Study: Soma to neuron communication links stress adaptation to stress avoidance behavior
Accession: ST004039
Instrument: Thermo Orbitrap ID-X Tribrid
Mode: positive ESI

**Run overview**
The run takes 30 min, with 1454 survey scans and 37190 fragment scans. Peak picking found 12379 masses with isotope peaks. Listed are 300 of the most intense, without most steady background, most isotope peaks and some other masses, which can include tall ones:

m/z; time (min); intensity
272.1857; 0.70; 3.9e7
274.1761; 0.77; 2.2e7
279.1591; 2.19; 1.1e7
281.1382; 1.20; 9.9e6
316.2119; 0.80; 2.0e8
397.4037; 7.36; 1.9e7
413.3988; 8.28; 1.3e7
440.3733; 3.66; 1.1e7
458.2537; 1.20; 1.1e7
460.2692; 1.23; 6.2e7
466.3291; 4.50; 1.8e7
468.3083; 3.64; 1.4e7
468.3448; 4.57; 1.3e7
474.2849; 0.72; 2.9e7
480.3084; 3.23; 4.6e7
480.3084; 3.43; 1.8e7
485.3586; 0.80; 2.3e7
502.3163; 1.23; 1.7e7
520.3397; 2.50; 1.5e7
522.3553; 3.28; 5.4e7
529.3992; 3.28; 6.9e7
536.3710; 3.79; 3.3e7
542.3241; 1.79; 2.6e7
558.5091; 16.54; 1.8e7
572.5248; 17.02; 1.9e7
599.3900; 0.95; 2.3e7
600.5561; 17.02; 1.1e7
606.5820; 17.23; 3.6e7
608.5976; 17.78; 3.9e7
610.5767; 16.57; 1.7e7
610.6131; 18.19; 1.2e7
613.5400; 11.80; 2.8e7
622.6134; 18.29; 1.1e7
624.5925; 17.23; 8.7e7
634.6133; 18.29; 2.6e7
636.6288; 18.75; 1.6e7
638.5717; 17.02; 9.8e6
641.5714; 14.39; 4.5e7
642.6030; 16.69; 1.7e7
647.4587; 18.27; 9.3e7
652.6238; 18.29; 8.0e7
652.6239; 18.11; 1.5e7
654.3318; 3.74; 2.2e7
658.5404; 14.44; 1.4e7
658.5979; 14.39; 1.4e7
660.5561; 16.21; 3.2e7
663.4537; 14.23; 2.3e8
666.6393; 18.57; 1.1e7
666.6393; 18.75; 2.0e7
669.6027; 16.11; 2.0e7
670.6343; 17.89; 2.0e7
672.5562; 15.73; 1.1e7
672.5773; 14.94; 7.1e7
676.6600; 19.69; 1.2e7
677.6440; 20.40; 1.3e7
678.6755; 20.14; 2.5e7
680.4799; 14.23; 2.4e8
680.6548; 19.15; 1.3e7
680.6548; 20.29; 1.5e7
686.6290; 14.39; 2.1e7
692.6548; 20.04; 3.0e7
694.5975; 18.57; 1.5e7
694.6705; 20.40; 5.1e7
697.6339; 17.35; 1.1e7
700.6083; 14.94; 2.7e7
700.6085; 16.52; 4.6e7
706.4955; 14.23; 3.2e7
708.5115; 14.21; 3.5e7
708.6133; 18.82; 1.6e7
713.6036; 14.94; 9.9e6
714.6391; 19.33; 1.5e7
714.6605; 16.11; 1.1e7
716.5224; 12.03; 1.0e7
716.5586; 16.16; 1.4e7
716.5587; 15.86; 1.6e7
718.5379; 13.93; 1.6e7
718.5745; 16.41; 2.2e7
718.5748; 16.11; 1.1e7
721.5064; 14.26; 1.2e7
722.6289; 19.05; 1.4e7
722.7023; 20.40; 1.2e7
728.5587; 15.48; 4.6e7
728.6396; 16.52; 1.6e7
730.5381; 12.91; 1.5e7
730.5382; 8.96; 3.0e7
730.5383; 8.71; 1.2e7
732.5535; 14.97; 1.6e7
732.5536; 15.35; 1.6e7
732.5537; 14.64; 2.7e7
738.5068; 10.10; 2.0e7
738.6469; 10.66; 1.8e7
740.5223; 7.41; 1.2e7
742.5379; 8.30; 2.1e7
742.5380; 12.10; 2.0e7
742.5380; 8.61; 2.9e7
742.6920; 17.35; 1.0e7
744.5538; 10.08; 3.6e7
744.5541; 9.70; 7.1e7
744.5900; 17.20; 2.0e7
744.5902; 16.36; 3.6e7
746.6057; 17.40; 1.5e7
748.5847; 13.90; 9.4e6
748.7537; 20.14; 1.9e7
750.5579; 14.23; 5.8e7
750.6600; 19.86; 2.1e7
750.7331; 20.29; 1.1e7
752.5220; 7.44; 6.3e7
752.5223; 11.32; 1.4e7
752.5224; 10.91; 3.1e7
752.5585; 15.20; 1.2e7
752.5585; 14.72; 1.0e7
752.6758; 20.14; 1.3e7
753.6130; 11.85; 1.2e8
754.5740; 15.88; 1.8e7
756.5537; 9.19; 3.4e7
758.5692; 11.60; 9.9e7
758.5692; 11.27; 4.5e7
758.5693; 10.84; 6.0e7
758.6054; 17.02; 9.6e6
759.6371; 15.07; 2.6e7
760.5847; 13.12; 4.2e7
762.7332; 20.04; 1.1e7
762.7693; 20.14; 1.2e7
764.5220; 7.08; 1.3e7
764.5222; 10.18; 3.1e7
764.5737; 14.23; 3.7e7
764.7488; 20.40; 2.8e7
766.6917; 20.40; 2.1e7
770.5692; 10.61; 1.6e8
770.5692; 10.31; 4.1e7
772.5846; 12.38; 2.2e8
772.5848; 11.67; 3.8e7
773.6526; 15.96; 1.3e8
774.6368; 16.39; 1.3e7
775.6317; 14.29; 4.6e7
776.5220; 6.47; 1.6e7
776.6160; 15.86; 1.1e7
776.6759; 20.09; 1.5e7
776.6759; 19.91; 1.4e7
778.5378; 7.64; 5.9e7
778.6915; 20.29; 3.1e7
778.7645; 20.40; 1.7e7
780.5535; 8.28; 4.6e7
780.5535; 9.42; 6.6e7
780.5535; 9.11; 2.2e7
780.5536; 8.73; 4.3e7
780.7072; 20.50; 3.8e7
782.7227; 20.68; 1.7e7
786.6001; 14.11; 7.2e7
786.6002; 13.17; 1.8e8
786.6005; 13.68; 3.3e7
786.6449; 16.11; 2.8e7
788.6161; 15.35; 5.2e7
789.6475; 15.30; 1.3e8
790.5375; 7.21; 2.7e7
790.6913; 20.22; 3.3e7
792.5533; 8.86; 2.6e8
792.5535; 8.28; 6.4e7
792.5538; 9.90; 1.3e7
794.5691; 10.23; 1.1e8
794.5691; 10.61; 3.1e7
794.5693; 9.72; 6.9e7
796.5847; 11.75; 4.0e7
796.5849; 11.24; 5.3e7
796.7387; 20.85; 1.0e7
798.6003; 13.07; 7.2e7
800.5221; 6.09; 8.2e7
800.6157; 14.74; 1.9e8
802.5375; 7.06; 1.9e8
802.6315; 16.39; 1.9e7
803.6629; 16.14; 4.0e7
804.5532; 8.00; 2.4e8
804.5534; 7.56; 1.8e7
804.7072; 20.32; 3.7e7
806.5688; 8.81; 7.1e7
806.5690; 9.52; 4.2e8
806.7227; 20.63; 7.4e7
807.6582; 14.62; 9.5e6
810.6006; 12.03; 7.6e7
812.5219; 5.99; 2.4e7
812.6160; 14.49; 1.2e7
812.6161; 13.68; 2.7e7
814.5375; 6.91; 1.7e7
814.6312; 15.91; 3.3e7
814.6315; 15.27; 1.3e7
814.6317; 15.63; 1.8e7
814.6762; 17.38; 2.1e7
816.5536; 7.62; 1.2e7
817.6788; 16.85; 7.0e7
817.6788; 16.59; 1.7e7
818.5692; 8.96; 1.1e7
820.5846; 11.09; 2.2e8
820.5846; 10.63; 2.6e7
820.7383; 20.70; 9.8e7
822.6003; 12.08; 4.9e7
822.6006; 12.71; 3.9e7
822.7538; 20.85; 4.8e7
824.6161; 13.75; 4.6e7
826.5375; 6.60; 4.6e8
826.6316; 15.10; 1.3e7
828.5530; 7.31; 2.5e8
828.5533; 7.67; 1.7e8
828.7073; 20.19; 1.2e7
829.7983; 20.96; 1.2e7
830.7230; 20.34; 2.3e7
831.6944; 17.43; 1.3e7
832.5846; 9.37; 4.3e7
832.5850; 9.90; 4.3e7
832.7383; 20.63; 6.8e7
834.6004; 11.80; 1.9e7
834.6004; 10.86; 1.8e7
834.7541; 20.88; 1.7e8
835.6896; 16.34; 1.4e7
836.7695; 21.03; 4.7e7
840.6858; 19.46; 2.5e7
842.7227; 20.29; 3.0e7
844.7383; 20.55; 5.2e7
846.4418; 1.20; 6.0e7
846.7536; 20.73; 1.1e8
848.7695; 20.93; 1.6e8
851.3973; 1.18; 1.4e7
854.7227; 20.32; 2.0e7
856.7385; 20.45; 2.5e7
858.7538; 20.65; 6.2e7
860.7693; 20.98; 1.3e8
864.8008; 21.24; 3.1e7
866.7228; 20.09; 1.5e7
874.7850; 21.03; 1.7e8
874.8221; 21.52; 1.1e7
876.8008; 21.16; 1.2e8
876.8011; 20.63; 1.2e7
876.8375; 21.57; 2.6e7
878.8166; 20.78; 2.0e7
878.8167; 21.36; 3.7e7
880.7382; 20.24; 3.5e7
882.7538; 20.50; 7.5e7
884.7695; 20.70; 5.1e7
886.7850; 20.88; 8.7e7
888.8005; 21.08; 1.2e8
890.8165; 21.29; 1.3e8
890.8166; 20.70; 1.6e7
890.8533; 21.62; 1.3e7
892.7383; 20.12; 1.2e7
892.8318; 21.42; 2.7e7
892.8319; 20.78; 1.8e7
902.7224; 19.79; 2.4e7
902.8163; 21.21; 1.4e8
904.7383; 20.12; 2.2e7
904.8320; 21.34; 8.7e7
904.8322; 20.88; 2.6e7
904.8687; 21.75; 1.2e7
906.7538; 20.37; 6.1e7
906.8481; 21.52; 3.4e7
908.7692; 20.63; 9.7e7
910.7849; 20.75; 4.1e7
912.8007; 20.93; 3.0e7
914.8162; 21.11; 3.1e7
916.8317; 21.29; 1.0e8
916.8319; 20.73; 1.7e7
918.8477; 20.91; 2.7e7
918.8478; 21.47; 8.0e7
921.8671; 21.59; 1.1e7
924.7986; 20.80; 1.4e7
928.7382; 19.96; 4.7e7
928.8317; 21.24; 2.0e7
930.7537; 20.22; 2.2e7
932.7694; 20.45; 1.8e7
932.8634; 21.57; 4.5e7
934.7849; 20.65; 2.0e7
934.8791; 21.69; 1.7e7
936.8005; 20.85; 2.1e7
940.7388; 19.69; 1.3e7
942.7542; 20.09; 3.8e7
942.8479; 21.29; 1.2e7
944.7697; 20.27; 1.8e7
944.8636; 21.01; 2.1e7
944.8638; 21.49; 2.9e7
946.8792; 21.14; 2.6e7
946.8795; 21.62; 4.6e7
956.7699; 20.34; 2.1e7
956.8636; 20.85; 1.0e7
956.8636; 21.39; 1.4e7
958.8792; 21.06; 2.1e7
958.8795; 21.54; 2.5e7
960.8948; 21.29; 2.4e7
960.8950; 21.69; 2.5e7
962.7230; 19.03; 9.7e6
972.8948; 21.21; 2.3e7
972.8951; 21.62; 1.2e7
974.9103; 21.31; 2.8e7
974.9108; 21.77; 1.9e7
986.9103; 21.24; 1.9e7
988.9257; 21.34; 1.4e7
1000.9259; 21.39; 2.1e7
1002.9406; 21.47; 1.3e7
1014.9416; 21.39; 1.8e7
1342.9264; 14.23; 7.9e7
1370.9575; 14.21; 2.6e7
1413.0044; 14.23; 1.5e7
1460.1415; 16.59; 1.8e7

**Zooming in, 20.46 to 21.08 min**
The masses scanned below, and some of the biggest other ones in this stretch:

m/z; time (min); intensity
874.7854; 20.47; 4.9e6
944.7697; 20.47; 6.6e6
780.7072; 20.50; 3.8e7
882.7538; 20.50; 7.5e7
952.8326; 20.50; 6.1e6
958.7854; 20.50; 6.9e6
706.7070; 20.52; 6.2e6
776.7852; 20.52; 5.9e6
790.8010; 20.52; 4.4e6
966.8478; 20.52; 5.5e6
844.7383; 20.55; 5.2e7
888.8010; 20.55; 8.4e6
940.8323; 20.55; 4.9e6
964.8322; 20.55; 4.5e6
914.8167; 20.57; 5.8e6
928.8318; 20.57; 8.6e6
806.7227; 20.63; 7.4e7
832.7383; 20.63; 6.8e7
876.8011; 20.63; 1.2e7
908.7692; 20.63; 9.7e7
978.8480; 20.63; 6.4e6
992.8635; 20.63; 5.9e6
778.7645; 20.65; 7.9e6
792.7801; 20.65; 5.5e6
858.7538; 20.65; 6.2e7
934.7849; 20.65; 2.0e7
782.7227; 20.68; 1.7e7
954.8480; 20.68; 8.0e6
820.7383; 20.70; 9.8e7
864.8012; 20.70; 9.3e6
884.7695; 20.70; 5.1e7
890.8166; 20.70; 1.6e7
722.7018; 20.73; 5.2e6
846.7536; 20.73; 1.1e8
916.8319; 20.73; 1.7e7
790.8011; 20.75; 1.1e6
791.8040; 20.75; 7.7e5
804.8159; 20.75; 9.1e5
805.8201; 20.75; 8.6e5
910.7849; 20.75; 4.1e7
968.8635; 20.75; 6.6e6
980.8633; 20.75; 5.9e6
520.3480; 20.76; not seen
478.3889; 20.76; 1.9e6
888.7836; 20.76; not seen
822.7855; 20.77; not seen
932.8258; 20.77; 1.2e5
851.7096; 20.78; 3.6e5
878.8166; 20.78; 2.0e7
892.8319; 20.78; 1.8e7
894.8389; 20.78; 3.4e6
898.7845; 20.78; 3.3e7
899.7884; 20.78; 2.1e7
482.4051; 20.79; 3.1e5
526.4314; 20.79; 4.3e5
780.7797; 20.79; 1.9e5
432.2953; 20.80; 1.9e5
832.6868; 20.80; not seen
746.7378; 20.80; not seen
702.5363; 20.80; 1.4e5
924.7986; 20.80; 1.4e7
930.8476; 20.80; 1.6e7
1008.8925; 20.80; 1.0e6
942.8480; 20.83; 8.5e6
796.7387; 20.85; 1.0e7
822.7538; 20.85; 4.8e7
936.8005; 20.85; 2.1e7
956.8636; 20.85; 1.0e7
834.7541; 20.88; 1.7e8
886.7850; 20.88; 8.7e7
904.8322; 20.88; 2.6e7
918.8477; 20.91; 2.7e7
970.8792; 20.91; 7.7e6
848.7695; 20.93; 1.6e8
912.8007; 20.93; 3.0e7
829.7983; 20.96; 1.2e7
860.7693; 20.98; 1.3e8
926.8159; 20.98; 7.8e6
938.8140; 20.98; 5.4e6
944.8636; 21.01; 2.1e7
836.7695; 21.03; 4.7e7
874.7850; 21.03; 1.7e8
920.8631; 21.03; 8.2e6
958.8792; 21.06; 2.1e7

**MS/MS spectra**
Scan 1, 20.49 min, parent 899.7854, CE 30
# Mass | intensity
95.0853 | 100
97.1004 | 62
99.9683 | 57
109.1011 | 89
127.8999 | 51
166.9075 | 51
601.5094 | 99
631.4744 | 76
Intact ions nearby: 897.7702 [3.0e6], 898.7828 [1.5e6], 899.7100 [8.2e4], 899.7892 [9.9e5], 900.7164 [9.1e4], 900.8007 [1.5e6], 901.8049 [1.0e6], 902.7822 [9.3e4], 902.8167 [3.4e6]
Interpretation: Tentative composition C57H104NO6+. What was isolated is the M+1 isotope of that ion.

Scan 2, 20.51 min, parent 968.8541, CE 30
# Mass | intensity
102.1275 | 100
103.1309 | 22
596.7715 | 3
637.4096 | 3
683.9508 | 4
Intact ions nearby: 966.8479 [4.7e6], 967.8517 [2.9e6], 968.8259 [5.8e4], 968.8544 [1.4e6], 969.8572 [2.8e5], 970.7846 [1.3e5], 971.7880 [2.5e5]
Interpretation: Tentative composition C62H112NO6+. What was isolated is the M+2 isotope of that ion. Confidence 0.56.

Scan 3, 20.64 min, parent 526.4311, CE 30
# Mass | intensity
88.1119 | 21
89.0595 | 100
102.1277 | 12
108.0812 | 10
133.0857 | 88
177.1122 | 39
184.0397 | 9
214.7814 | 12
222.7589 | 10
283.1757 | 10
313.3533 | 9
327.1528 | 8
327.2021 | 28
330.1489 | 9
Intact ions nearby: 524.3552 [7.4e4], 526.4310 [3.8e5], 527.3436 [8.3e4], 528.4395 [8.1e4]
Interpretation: The ion is C27H60NO8+. Confidence 0.99.

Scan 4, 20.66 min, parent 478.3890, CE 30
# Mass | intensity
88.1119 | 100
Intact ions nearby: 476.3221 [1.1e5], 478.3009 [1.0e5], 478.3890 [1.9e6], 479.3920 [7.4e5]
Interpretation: The ion is C29H52NO4+. Confidence 0.94.
Peak formulas, by exact mass: 88.1119 = C5H14N+

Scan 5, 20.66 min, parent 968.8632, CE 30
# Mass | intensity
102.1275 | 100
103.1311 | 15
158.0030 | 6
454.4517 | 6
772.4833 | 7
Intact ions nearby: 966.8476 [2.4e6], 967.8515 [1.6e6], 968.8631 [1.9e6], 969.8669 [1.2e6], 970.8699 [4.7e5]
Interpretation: Tentative composition C62H114NO6+. Confidence 0.72.

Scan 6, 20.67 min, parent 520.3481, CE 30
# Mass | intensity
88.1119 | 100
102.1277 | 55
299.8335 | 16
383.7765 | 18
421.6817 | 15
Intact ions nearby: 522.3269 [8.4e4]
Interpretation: Ranked ion formulas (unconfirmed): C26H50NO9+, score 0.44. Fragments with one fitting formula: 102.1277 C6H16N+, 88.1119 C5H14N+.

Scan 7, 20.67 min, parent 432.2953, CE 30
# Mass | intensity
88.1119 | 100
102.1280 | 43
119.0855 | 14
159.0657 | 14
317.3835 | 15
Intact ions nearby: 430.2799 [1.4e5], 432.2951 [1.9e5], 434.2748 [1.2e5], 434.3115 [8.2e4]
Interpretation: Tentative composition C22H42NO7+. Confidence 0.72.
Chance of each structure for C22H38O7 [M+NH4]+: Ascorbyl palmitate, CCCCCCCCCCCCCCCC(=O)OCC(O)C1OC(=O)C(O)=C1O 0.14; other 0.86
Peak formulas, by exact mass: 159.0657 = C7H11O4+; 119.0855 = C9H11+; 102.1280 = C6H16N+; 88.1119 = C5H14N+

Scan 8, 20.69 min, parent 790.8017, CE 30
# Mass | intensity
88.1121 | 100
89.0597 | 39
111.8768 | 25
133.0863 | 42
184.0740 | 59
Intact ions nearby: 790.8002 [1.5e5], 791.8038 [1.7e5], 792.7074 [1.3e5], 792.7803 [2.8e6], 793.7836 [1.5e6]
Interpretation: Fragments with one fitting formula: 89.0597 C4H9O2+, 88.1121 C5H14N+. Often a marker: 89.0597 (polyethylene glycol unit); isomers are possible.

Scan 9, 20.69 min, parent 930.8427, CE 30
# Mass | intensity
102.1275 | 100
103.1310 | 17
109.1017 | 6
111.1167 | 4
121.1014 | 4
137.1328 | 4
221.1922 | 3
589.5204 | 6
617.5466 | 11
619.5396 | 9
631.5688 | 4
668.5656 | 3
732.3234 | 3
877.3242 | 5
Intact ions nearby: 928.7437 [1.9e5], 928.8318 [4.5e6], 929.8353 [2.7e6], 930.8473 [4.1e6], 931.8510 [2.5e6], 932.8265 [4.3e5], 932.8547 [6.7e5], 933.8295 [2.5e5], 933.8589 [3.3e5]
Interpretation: Tentative composition C59H110NO6+. What was isolated is the M+2 isotope of that ion. Confidence 0.69.

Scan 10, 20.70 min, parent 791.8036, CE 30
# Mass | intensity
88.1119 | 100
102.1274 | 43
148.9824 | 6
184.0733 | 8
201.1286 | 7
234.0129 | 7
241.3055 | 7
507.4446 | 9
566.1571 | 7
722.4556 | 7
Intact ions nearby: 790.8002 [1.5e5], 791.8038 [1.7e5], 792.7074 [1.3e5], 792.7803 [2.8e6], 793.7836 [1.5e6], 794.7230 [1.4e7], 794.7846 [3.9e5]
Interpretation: Fragments with one fitting formula: 102.1274 C6H16N+, 88.1119 C5H14N+.

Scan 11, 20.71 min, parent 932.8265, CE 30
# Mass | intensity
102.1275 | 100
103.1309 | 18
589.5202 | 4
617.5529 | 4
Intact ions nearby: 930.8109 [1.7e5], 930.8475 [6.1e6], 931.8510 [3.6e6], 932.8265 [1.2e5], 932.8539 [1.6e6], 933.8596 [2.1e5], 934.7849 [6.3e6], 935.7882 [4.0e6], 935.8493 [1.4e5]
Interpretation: Tentative composition C58H110NO7+. This ion alone may not settle the call. Confidence 0.53. The spectrum may be mixed.
Peak formulas, by exact mass: 102.1275 = C6H16N+

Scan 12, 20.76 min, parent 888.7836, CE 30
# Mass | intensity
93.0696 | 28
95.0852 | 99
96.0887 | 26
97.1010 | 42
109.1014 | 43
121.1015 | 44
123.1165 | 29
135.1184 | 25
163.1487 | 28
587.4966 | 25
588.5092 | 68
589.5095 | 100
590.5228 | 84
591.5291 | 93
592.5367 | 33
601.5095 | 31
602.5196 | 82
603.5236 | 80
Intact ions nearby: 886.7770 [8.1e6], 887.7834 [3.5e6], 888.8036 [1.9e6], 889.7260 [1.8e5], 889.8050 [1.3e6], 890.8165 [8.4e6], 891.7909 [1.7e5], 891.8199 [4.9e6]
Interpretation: Fragments with one fitting formula: 123.1165 C9H15+, 109.1014 C8H13+, 97.1010 C7H13+, 95.0852 C7H11+, 93.0696 C7H9+.

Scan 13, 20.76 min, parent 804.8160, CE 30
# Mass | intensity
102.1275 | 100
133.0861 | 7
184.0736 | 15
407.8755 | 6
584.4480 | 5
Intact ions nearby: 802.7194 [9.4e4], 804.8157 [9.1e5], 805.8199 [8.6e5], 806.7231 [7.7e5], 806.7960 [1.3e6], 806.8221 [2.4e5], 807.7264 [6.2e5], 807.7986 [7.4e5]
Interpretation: Fragments with one fitting formula: 133.0861 C6H13O3+, 102.1275 C6H16N+.

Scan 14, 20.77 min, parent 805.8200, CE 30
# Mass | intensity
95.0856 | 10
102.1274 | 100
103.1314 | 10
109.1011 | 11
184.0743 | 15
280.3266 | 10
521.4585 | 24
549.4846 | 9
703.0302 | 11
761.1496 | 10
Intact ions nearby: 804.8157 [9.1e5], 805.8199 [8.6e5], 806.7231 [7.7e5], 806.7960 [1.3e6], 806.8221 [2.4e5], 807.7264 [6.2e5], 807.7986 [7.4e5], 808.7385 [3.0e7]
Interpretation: Fragments with one fitting formula: 109.1011 C8H13+, 102.1274 C6H16N+, 95.0856 C7H11+.

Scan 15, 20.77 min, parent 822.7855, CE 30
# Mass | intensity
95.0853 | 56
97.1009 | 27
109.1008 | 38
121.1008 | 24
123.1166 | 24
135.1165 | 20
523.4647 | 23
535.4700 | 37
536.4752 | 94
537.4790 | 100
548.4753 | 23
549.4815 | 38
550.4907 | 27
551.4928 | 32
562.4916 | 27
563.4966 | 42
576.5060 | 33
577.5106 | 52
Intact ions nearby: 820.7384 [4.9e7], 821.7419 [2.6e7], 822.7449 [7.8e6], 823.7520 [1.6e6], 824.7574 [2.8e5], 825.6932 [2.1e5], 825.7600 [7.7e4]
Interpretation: Fragments with one fitting formula: 135.1165 C10H15+, 123.1166 C9H15+, 121.1008 C9H13+, 109.1008 C8H13+, 97.1009 C7H13+, 95.0853 C7H11+.

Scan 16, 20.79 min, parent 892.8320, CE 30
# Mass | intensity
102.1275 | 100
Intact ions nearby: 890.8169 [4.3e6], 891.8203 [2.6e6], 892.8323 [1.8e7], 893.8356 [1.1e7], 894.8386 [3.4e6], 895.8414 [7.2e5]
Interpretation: Tentative composition C56H110NO6+. A better scan would help confirm this. Confidence 0.86.

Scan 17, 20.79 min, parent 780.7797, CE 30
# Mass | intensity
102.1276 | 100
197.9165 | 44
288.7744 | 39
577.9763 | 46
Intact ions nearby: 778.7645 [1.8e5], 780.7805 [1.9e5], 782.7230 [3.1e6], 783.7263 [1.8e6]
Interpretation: Tentative composition C50H102NO4+. Much of the strong signal is not assigned to this ion.

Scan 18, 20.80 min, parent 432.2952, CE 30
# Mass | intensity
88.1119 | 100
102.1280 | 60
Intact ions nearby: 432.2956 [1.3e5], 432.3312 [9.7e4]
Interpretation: Tentative composition C22H42NO7+. Confidence 0.72.
Chance of each structure for C22H38O7 [M+NH4]+: Ascorbyl palmitate, CCCCCCCCCCCCCCCC(=O)OCC(O)C1OC(=O)C(O)=C1O 0.14; other 0.86
Peak formulas, by exact mass: 102.1280 = C6H16N+; 88.1119 = C5H14N+

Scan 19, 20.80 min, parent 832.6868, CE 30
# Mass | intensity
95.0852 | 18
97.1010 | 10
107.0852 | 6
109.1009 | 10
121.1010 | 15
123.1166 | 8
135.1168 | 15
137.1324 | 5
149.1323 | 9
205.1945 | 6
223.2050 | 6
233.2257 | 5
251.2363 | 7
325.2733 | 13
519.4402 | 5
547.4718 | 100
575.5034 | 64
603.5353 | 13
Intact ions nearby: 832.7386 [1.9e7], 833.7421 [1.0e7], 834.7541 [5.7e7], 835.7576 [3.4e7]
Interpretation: Fragments with one fitting formula: 149.1323 C11H17+, 137.1324 C10H17+, 135.1168 C10H15+, 123.1166 C9H15+, 121.1010 C9H13+, 109.1009 C8H13+, 107.0852 C8H11+, 97.1010 C7H13+, 95.0852 C7H11+.

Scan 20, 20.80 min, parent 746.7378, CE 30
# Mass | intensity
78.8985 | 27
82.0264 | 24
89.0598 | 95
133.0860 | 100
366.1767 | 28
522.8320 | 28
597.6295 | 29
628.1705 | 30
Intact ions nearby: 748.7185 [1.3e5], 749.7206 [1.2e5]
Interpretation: Tentative composition C49H96NO3+. A better scan would help confirm this. Confidence 0.74.

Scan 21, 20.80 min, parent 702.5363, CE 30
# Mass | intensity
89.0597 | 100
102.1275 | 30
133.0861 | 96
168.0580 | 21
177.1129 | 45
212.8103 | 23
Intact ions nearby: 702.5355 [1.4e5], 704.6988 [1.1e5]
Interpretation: Tentative composition C35H76NO12+. Confidence 0.81.
Peak formulas, by exact mass: 133.0861 = C6H13O3+; 89.0597 = C4H9O2+

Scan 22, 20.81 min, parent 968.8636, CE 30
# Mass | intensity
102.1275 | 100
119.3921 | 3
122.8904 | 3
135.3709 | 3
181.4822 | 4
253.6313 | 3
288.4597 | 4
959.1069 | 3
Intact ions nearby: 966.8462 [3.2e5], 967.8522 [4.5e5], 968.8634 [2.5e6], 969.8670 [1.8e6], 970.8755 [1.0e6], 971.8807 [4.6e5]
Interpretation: Tentative composition C62H114NO6+. Confidence 0.72.

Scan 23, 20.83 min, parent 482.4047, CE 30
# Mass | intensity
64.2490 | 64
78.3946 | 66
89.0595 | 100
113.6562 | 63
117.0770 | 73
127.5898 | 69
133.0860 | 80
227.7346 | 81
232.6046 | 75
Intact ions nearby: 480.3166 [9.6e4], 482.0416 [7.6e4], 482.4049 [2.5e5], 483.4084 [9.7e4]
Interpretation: The ion is C25H56NO7+. A better scan would help confirm this. Much of the strong signal is not assigned to this ion.

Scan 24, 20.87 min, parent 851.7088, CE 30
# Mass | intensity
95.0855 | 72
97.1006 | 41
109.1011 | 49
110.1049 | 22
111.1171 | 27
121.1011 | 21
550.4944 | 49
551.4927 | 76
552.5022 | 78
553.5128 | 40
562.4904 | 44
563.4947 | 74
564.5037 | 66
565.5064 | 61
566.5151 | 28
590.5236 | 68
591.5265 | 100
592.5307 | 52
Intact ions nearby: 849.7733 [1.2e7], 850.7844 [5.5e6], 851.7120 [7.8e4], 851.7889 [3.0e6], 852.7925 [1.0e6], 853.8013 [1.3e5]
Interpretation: Tentative composition C53H96NaO6+. A better scan would help confirm this. The spectrum may be mixed.

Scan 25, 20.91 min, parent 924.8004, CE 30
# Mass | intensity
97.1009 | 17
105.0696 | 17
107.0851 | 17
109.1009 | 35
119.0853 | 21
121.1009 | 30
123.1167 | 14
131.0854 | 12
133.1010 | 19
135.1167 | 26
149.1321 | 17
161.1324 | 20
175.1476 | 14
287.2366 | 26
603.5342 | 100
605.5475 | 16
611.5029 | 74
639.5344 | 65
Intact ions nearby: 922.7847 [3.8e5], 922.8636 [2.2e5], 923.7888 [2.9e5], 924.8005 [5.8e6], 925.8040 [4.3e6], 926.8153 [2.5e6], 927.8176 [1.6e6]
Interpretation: triacylglycerol; TG 56:6; C59H102O6; [M+NH4]+.
Peak formulas, by exact mass: 639.5344 = C42H71O4+; 611.5029 = C40H67O4+; 605.5475 = C39H73O4+; 603.5342 = C39H71O4+; 287.2366 = C20H31O+; 175.1476 = C13H19+; 161.1324 = C12H17+; 149.1321 = C11H17+; 135.1167 = C10H15+; 133.1010 = C10H13+; 131.0854 = C10H11+; 123.1167 = C9H15+; 121.1009 = C9H13+; 119.0853 = C9H11+; 109.1009 = C8H13+; 107.0851 = C8H11+; 105.0696 = C8H9+; 97.1009 = C7H13+

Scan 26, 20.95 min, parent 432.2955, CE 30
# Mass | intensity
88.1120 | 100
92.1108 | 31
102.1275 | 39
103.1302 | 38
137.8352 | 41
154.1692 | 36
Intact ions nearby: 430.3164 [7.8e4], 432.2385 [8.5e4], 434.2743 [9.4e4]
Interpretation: Tentative composition C22H42NO7+. A better scan would help confirm this. Much of the strong signal is not assigned to this ion.

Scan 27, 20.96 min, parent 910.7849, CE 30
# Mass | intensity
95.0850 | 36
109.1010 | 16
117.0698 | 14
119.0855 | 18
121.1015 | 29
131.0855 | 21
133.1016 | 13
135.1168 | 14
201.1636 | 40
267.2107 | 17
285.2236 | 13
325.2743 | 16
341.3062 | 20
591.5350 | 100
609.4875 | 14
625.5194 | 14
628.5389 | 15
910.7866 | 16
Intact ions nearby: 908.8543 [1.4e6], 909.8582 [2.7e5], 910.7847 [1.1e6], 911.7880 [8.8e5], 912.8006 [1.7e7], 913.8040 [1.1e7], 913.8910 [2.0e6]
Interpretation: C58H104NO6+; most likely C58H100O6 as [M+NH4]+. No structure assigned. Confidence 0.97. Likely class: Glycerolipids.
Peak formulas, by exact mass: 910.7866 = precursor; 625.5194 = C41H69O4+; 609.4875 = C40H65O4+; 591.5350 = C38H71O4+; 341.3062 = C24H39N+•; 267.2107 = C20H27+; 201.1636 = C15H21+; 135.1168 = C10H15+; 133.1016 = C10H13+; 131.0855 = C10H11+; 121.1015 = C9H13+; 119.0855 = C9H11+; 117.0698 = C9H9+; 109.1010 = C8H13+; 95.0850 = C7H11+

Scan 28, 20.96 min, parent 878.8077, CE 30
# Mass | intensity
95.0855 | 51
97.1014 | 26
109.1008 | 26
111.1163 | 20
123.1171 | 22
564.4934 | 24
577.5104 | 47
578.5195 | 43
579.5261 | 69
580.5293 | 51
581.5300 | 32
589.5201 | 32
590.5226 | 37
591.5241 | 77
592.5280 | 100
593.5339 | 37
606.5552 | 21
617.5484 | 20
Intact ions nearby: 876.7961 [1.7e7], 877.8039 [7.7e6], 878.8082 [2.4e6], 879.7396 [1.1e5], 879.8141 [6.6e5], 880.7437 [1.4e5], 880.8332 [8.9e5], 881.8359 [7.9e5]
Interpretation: Tentative composition C55H106NO6+. What was isolated is the M+2 isotope of that ion.

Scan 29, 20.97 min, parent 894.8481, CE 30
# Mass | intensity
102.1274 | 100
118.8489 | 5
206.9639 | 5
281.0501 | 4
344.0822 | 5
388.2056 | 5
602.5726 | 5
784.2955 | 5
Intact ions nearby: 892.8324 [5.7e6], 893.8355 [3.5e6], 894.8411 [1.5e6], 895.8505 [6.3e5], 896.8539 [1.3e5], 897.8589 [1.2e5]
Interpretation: Tentative composition C56H112NO6+. Confidence 0.83.

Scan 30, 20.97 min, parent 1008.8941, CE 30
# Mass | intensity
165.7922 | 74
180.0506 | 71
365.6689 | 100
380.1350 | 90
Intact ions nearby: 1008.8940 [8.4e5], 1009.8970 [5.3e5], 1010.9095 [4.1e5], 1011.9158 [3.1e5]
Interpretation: Tentative composition C65H118NO6+. A better scan would help confirm this. Much of the strong signal is not assigned to this ion.

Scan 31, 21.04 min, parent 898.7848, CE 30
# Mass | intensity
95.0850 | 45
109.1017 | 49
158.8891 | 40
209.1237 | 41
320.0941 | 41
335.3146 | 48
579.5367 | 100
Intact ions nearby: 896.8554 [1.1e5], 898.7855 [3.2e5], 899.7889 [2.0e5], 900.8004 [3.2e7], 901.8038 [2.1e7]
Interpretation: The ion is C57H104NO6+. A better scan would help confirm this. Confidence 0.98.
Peak formulas, by exact mass: 579.5367 = C40H69NO+•; 109.1017 = C8H13+; 95.0850 = C7H11+

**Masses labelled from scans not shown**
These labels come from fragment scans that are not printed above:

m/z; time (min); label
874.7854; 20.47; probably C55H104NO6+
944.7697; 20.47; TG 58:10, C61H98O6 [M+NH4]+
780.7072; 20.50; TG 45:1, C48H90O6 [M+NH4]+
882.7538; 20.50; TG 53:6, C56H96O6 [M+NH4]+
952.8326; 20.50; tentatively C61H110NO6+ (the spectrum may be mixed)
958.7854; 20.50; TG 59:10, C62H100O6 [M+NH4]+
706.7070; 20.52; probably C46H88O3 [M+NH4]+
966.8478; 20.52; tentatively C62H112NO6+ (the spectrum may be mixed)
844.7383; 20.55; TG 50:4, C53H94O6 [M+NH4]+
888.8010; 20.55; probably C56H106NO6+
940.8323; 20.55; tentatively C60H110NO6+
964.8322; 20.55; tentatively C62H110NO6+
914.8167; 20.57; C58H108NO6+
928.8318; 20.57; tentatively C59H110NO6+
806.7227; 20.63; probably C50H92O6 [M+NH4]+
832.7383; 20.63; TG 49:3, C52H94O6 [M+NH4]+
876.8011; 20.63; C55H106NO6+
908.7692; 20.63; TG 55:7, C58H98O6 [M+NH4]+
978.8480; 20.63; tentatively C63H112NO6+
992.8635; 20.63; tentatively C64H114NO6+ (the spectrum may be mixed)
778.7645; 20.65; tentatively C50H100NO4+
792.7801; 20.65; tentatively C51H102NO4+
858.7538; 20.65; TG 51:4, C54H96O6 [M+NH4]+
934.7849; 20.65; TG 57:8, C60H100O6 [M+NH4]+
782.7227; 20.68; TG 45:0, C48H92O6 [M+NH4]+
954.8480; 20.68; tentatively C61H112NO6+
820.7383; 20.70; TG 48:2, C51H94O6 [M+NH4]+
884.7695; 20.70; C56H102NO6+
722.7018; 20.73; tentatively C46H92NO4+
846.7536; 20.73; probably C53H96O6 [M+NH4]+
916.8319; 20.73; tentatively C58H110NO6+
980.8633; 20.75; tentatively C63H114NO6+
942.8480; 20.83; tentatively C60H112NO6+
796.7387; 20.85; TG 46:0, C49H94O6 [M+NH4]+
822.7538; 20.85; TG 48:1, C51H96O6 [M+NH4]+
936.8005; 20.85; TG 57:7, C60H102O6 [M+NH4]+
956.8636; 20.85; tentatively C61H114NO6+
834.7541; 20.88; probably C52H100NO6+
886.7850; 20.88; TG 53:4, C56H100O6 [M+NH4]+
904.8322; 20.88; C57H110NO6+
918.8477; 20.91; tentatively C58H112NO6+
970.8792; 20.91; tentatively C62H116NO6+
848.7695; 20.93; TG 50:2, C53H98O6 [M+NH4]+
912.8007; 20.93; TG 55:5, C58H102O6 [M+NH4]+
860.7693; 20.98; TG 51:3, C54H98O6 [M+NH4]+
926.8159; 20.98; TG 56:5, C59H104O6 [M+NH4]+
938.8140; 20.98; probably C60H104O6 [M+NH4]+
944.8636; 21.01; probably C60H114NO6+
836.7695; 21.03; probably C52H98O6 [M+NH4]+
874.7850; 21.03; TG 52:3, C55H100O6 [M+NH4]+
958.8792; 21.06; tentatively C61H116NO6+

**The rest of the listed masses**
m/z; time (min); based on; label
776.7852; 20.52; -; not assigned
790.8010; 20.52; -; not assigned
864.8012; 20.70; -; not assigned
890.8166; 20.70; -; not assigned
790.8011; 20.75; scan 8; not assigned
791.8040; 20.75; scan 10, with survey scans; probably an isotope peak of 790.8011
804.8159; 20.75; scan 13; not assigned
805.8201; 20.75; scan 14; not assigned
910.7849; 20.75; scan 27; probably C58H100O6 [M+NH4]+
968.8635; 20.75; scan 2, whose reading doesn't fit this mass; not assigned
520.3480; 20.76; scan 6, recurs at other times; not assigned (perhaps background, or a peak's tail)
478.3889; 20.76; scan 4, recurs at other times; C29H52NO4+ (perhaps background, or a peak's tail)
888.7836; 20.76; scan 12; not assigned
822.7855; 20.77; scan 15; not assigned
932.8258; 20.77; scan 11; tentatively C58H110NO7+ (the spectrum may be mixed)
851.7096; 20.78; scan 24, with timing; probably [M+Na]+ of the molecule that gives 846.7536 (C53H96O6)
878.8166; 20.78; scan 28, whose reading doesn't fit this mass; not assigned
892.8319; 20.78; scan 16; tentatively C56H110NO6+
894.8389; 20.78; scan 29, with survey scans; probably an isotope peak of 892.8319, and not the ion that its scan alone suggests
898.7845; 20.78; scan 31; probably C57H104NO6+
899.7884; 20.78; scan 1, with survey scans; probably an isotope peak of 898.7845
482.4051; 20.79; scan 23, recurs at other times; probably C25H56NO7+ (the spectrum may be mixed) (perhaps background, or a peak's tail)
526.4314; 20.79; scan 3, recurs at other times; C27H60NO8+ (perhaps background, or a peak's tail)
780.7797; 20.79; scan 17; tentatively C50H102NO4+ (the spectrum may be mixed)
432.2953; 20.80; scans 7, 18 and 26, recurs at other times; tentatively C22H42NO7+ (perhaps background, or a peak's tail)
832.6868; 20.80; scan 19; not assigned
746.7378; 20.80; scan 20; tentatively C49H96NO3+ (not in the survey scan, so doubtful)
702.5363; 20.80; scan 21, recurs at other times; tentatively C35H76NO12+ (perhaps background, or a peak's tail)
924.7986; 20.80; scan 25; TG 56:6, C59H102O6 [M+NH4]+
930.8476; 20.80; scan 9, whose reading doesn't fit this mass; not assigned
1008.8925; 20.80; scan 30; tentatively C65H118NO6+ (the spectrum may be mixed)
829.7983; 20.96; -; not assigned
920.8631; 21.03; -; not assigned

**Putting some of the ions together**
- At 20.73 min, 2 masses probably come from one molecule, C53H96O6: 846.7536 [M+NH4]+ and 851.7096 [M+Na]+.